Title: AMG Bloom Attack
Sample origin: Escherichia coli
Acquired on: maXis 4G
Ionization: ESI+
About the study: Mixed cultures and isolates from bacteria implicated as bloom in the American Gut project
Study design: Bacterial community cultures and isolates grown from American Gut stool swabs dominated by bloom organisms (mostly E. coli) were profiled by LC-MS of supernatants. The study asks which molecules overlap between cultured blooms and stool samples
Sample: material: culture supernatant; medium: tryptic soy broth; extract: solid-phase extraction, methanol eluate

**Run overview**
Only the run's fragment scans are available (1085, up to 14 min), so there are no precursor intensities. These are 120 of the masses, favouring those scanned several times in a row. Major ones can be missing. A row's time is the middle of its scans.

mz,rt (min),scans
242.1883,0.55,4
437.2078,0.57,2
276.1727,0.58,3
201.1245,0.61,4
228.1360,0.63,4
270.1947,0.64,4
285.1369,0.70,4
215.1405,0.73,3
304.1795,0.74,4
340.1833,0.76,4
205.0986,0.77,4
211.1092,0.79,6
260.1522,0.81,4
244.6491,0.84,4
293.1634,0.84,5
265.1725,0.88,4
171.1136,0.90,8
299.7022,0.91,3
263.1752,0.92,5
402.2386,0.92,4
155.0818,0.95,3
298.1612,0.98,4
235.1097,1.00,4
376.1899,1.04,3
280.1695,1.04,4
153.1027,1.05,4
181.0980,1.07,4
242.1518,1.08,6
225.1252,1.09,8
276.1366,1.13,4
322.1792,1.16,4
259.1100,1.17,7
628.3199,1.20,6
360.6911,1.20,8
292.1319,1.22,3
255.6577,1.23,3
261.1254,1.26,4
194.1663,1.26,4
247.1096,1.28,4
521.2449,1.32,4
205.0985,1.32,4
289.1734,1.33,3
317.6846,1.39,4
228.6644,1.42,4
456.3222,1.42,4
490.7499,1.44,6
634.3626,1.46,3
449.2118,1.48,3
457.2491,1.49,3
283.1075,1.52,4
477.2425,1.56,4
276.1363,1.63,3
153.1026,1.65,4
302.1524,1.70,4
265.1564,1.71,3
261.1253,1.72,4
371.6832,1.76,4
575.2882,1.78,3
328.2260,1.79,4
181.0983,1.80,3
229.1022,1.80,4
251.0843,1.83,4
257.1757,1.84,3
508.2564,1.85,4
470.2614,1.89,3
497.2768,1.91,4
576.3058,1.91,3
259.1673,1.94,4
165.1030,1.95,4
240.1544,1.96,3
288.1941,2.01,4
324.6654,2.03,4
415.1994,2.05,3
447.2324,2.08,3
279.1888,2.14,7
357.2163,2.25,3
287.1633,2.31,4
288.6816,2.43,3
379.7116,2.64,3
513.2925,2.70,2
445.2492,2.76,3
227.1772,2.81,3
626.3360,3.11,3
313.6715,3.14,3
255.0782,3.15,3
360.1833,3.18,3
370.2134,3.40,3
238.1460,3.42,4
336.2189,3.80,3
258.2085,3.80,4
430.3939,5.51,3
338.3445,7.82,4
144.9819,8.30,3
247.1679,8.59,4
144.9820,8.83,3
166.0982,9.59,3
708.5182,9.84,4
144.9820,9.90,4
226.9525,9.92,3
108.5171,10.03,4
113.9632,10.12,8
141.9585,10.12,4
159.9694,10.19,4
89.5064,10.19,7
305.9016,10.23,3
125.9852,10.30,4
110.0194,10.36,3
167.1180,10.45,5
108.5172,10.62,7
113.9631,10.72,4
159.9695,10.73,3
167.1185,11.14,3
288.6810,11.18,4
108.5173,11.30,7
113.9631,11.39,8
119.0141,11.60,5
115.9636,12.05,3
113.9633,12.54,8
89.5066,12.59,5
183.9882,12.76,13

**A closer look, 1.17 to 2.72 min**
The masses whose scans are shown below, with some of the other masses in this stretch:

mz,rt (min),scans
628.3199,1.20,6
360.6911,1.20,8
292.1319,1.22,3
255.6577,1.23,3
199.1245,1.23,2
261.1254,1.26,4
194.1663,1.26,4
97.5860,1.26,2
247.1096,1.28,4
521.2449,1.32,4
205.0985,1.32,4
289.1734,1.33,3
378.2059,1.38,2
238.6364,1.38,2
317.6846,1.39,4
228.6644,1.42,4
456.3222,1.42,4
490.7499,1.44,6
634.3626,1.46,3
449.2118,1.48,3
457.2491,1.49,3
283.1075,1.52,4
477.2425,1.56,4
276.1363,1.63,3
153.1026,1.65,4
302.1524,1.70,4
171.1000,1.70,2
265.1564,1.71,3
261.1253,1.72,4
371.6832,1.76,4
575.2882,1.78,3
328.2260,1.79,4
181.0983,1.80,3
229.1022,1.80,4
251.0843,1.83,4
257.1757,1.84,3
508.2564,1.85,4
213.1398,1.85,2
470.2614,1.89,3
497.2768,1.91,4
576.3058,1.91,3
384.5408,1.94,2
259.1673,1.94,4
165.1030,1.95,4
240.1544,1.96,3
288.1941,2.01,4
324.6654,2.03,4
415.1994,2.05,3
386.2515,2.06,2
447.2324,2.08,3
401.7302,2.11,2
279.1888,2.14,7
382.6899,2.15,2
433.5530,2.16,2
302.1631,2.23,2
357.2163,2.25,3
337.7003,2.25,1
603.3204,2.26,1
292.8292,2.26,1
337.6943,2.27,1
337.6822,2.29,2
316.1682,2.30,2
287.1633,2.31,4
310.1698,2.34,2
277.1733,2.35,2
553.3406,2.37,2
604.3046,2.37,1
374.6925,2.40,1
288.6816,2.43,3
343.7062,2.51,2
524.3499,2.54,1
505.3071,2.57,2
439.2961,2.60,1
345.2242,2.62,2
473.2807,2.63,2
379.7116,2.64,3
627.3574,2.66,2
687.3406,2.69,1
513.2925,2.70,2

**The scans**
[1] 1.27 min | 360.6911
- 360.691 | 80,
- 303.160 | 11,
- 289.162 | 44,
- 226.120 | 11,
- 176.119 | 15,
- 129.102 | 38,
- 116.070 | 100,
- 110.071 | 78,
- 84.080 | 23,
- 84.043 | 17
By mass alone: 116.070 C5H10NO2+, 84.080 C5H10N+. Often a marker: 84.080 (lysine or pipecolate immonium); isomers are possible. No confident formula. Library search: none.

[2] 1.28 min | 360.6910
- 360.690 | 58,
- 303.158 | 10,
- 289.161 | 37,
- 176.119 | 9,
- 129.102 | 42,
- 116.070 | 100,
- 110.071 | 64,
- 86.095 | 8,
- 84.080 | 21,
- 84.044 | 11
By mass alone: 116.070 C5H10NO2+, 86.095 C5H12N+, 84.080 C5H10N+. Often a marker: 84.080 (lysine or pipecolate immonium); isomers are possible. No confident formula. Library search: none.

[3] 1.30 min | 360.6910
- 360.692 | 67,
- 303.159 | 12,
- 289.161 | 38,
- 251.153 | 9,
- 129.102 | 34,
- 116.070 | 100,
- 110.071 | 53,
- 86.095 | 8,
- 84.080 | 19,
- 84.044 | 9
By mass alone: 116.070 C5H10NO2+, 86.095 C5H12N+, 84.080 C5H10N+. Often a marker: 84.080 (lysine or pipecolate immonium); isomers are possible. No confident formula. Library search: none.

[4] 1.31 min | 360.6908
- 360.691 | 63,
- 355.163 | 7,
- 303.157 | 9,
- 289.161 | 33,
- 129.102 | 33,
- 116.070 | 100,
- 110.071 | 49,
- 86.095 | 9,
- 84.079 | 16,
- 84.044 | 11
By mass alone: 116.070 C5H10NO2+, 86.095 C5H12N+, 84.079 C5H10N+. Often a marker: 84.079 (lysine or pipecolate immonium); isomers are possible. No confident formula. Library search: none.

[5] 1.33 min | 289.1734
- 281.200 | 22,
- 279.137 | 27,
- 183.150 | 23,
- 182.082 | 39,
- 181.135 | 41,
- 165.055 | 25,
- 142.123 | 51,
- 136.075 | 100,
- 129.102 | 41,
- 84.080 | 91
By mass alone: 84.080 C5H10N+. Often a marker: 84.080 (lysine or pipecolate immonium); isomers are possible. Tentative formulas, best first: C13H25N2O5+, score 0.08. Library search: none.

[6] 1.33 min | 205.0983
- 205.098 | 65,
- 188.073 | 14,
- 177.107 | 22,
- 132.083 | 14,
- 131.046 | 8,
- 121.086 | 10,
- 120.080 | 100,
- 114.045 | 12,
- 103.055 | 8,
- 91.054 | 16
Tentatively O=C1CNC(=O)C(Cc2ccccc2)N1 or a related isomer (C11H12N2O2, [M+H]+). Class: Carboxylic acids and derivatives.
Peak assignments: 205.098: precursor; 120.080: C8H10N+ loss of C3H3NO2; 103.055: C8H7+; 91.054: C7H7+

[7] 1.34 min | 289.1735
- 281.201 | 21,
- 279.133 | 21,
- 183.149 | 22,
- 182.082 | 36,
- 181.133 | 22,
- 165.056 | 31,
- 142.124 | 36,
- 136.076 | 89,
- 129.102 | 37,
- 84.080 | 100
By mass alone: 84.080 C5H10N+. Often a marker: 84.080 (lysine or pipecolate immonium); isomers are possible. No confident formula. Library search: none.

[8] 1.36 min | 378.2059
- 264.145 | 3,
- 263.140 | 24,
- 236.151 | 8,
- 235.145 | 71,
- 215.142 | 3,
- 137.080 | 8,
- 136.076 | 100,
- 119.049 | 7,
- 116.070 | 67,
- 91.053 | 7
Ion C19H28N3O5+, likely [M+H]+ of C19H27N3O5; structure open. Class: Carboxylic acids and derivatives.
Ranked candidates for C19H27N3O5 [M+H]+: 0.27 Val-Tyr-Pro, CC(C)C(N)C(=O)NC(Cc1ccc(O)cc1)C(=O)N1CCCC1C(=O)O; 0.20 Tyr-Val-Pro, CC(C)C(NC(=O)C(N)Cc1ccc(O)cc1)C(=O)N1CCCC1C(=O)O; 0.53 something else
Peak assignments: 263.140: C14H19N2O3+; 235.145: C13H19N2O2+; 136.076: C8H10NO+; 119.049: C8H7O+; 116.070: C5H10NO2+; 91.053: C7H7+

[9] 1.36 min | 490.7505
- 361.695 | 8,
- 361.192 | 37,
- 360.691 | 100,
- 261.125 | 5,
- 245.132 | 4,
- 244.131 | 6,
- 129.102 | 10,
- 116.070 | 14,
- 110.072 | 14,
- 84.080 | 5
By mass alone: 116.070 C5H10NO2+, 84.080 C5H10N+. No confident formula. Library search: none.

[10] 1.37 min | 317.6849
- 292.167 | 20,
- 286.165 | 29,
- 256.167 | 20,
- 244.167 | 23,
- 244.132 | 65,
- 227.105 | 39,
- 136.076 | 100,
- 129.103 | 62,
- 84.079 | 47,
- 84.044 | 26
By mass alone: 84.079 C5H10N+. Often a marker: 84.079 (lysine or pipecolate immonium); isomers are possible. No confident formula. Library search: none.

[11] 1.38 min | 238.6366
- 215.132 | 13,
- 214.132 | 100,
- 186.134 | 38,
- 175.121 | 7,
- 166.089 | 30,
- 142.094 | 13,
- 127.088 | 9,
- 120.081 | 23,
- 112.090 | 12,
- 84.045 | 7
No confident formula. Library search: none.

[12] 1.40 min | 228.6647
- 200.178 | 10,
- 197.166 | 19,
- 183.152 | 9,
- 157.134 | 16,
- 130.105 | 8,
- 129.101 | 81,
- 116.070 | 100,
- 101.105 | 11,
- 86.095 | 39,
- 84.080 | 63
No confident formula. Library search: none.

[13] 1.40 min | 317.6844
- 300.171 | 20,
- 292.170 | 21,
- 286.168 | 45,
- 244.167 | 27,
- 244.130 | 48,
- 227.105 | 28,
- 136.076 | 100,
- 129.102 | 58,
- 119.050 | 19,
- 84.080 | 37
By mass alone: 84.080 C5H10N+. Often a marker: 84.080 (lysine or pipecolate immonium); isomers are possible. No confident formula. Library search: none.

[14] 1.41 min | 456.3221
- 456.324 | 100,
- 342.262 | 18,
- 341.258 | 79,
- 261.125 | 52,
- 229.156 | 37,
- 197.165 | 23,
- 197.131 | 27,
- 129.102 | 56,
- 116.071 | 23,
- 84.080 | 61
By mass alone: 116.071 C5H10NO2+, 84.080 C5H10N+. Often a marker: 84.080 (lysine or pipecolate immonium); isomers are possible. Tentative formulas, best first: C27H42N3O3+, score 0.14. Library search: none.

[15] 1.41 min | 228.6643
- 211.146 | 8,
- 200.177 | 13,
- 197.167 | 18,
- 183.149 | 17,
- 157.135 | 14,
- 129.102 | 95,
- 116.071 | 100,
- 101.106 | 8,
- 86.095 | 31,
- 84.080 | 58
No confident formula. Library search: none.

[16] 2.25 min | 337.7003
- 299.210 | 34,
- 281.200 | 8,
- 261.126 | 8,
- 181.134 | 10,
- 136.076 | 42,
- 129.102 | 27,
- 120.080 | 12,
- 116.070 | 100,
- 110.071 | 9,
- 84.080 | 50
By mass alone: 116.070 C5H10NO2+, 84.080 C5H10N+. Often a marker: 84.080 (lysine or pipecolate immonium); isomers are possible. No confident formula. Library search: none.

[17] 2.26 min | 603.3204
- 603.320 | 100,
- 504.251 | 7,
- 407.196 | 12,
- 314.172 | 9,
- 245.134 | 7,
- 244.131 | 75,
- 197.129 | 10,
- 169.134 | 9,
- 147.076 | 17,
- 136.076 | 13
Tentative formulas, best first: C31H47N4O6S+, score 0.14. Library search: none.

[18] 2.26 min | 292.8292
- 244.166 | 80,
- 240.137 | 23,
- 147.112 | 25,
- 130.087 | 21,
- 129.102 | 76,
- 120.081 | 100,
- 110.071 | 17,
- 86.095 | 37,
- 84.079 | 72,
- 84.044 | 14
By mass alone: 86.095 C5H12N+, 84.079 C5H10N+. Often a marker: 86.095 (leucine or isoleucine immonium), 84.079 (lysine or pipecolate immonium); isomers are possible. No confident formula. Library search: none.

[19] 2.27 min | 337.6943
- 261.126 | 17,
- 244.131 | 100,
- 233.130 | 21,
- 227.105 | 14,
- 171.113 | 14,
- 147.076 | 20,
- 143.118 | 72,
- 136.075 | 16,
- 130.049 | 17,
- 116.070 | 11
By mass alone: 116.070 C5H10NO2+. No confident formula. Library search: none.

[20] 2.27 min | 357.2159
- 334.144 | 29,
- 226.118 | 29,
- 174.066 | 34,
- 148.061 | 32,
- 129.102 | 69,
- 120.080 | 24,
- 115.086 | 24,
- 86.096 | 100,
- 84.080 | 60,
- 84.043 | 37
Ion formula probably C16H29N4O5+.
Peak assignments: 226.118: C10H16N3O3+; 174.066: C9H8N3O+; 148.061: C5H10NO4+; 129.102: C6H13N2O+; 120.080: C8H10N+; 115.086: C5H11N2O+; 86.096: C5H12N+; 84.080: C5H10N+

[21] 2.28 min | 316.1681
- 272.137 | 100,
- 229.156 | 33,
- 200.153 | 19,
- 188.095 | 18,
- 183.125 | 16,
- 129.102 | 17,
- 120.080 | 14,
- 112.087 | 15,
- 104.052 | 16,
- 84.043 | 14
No confident formula. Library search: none.

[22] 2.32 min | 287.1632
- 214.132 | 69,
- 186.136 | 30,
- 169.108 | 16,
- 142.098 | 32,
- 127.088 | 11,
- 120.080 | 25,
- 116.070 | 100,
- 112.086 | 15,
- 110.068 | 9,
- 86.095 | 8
By mass alone: 127.088 C6H11N2O+. Tentative formulas, best first: C14H19N6O+, score 0.08. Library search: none.

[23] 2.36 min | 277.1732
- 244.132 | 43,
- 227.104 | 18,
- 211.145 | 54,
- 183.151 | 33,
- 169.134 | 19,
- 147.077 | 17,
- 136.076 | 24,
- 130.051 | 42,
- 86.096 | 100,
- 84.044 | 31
By mass alone: 86.096 C5H12N+. Often a marker: 86.096 (leucine or isoleucine immonium); isomers are possible. Tentative formulas, best first: C12H25N2O5+, score 0.13. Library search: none.

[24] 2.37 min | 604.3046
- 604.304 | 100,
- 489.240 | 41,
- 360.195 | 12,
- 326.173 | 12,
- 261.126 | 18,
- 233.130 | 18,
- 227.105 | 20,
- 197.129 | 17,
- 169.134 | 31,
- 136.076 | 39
Ion C29H42N5O9+, likely [M+H]+ of C29H41N5O9; structure open. A better scan would help confirm this.
Ranked candidates for C29H41N5O9 [M+H]+: 0.52 beta-casochemotide-1, CC(C)C(NC(=O)C1CCCN1C(=O)C(N)Cc1ccc(O)cc1)C(=O)NC(CCC(=O)O)C(=O)N1CCCC1C(=O)O; 0.48 something else
Peak assignments: 604.304: precursor; 261.126: C19H17O+; 197.129: C10H17N2O2+; 169.134: C9H17N2O+; 136.076: C8H10NO+

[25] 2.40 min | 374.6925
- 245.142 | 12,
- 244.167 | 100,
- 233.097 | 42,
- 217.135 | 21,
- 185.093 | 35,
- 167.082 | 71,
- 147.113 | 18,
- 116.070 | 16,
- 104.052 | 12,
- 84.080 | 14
By mass alone: 116.070 C5H10NO2+, 84.080 C5H10N+. No confident formula. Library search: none.

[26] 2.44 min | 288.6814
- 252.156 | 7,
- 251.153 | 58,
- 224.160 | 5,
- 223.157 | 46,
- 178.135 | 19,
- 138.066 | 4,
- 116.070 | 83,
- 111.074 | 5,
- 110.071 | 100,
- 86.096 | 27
By mass alone: 86.096 C5H12N+. Often a marker: 86.096 (leucine or isoleucine immonium); isomers are possible. No confident formula. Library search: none.

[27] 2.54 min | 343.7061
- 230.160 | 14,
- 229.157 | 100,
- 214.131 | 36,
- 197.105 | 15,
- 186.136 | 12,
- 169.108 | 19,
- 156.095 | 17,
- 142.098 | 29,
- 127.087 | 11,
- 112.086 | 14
No confident formula. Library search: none.

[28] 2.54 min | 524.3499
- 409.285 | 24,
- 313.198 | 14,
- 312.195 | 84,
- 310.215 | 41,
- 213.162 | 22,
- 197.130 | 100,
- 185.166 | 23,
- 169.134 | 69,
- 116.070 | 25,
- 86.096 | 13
Ion C26H46N5O6+, likely [M+H]+ of C26H45N5O6; structure open. A better scan would help confirm this.
Ranked candidates for C26H45N5O6 [M+H]+: 0.43 CC(C)CC(NC(=O)C(N)C(C)C)C(=O)N1CCCC1C(=O)NC(C(=O)N1CCCC1C(=O)O)C(C)C; 0.57 something else
Peak assignments: 312.195: C15H26N3O4+; 310.215: C16H28N3O3+; 197.130: C10H17N2O2+; 185.166: C10H21N2O+; 169.134: C9H17N2O+; 116.070: C5H10NO2+; 86.096: C5H12N+

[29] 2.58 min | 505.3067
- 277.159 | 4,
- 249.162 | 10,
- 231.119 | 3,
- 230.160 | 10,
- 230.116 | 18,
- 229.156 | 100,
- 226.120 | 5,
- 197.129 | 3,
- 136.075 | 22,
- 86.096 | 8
Ion C26H41N4O6+, likely [M+H]+ of C26H40N4O6; structure open.
Peak assignments: 277.159: C20H21O+; 230.116: C14H16NO2+; 136.075: C8H10NO+; 86.096: C5H12N+

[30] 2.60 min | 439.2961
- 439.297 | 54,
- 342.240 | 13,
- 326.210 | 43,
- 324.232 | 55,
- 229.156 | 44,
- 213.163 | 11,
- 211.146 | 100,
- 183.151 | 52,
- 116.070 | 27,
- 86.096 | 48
By mass alone: 116.070 C5H10NO2+, 86.096 C5H12N+. Often a marker: 86.096 (leucine or isoleucine immonium); isomers are possible. No confident formula. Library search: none.

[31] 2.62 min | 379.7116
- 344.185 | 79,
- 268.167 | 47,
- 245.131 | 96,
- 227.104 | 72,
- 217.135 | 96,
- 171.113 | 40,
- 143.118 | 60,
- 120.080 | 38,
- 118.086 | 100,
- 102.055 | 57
By mass alone: 118.086 C5H12NO2+, 102.055 C4H8NO2+. No confident formula. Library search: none.

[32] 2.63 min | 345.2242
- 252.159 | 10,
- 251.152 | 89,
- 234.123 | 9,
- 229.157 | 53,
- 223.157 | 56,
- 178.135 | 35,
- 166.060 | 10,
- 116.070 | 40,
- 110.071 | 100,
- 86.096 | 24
Likely magnesium adduct ion: MgC13H34N2O5Na+.

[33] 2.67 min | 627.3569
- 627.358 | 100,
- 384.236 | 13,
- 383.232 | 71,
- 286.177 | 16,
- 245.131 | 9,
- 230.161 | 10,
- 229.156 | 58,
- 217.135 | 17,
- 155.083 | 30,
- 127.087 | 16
No confident formula. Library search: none.

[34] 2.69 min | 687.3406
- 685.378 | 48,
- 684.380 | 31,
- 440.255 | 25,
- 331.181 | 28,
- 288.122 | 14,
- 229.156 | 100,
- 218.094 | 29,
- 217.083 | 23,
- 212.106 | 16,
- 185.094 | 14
No confident formula. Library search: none.

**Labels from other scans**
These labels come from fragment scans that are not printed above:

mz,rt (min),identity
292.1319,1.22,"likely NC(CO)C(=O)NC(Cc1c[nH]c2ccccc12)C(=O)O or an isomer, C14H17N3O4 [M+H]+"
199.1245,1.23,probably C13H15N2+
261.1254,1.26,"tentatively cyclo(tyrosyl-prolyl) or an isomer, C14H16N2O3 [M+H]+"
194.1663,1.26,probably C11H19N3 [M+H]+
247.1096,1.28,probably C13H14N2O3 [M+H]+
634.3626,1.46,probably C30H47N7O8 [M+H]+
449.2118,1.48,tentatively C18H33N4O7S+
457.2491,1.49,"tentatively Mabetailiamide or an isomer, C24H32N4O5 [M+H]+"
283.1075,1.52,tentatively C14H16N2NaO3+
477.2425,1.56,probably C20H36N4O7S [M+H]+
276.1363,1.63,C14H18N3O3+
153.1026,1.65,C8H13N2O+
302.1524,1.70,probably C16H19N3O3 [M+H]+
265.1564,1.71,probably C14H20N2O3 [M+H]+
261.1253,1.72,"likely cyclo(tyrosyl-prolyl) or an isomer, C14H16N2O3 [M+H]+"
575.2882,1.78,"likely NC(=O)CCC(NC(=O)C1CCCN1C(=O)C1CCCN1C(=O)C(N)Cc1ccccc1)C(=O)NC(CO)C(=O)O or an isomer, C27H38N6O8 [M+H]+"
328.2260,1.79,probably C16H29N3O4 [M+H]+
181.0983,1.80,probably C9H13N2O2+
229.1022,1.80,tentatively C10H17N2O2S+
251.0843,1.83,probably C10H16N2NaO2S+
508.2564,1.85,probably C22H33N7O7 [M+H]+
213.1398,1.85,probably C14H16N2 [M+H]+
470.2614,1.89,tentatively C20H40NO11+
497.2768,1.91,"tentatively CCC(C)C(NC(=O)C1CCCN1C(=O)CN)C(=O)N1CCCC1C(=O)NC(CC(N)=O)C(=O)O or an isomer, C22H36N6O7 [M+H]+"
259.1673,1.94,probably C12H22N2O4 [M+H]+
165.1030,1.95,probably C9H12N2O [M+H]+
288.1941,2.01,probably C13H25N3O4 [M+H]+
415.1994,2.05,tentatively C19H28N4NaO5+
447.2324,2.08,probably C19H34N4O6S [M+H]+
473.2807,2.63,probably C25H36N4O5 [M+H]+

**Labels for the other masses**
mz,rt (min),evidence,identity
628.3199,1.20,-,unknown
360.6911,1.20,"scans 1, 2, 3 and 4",unknown
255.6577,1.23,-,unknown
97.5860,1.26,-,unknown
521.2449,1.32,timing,probably [2M+H]+ of the molecule that gives 261.1254 (tentatively cyclo(tyrosyl-prolyl) or an isomer)
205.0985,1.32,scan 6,"tentatively O=C1CNC(=O)C(Cc2ccccc2)N1 or an isomer, C11H12N2O2 [M+H]+"
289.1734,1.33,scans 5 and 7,unknown
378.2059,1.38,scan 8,probably C19H27N3O5 [M+H]+
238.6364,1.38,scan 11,unknown
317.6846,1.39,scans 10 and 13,unknown
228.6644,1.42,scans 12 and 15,unknown
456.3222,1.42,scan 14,unknown
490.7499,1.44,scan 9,unknown
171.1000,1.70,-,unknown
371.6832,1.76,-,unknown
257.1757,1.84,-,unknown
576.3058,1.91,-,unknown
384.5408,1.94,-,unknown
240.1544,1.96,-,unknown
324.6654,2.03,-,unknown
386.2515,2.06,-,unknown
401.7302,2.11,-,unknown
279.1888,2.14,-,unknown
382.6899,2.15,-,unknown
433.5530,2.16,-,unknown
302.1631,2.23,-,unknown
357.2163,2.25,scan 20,tentatively C16H29N4O5+
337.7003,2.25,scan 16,unknown
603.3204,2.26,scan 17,unknown
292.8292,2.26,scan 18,unknown
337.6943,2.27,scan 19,unknown
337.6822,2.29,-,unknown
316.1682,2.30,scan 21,unknown
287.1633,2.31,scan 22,unknown
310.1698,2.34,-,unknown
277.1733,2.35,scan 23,unknown
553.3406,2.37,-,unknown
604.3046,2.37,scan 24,probably C29H41N5O9 [M+H]+
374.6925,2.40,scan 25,unknown
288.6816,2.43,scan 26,unknown
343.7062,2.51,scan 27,unknown
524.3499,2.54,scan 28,probably C26H45N5O6 [M+H]+
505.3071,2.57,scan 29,probably C26H40N4O6 [M+H]+
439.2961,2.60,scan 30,unknown
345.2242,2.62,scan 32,probably a magnesium adduct ion
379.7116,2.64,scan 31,unknown
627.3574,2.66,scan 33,unknown
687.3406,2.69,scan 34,unknown
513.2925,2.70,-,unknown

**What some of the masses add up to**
- At 1.26 min, 2 masses probably come from one molecule, tentatively cyclo(tyrosyl-prolyl) or an isomer (C14H16N2O3): 261.1254 [M+H]+ and 521.2449 [2M+H]+.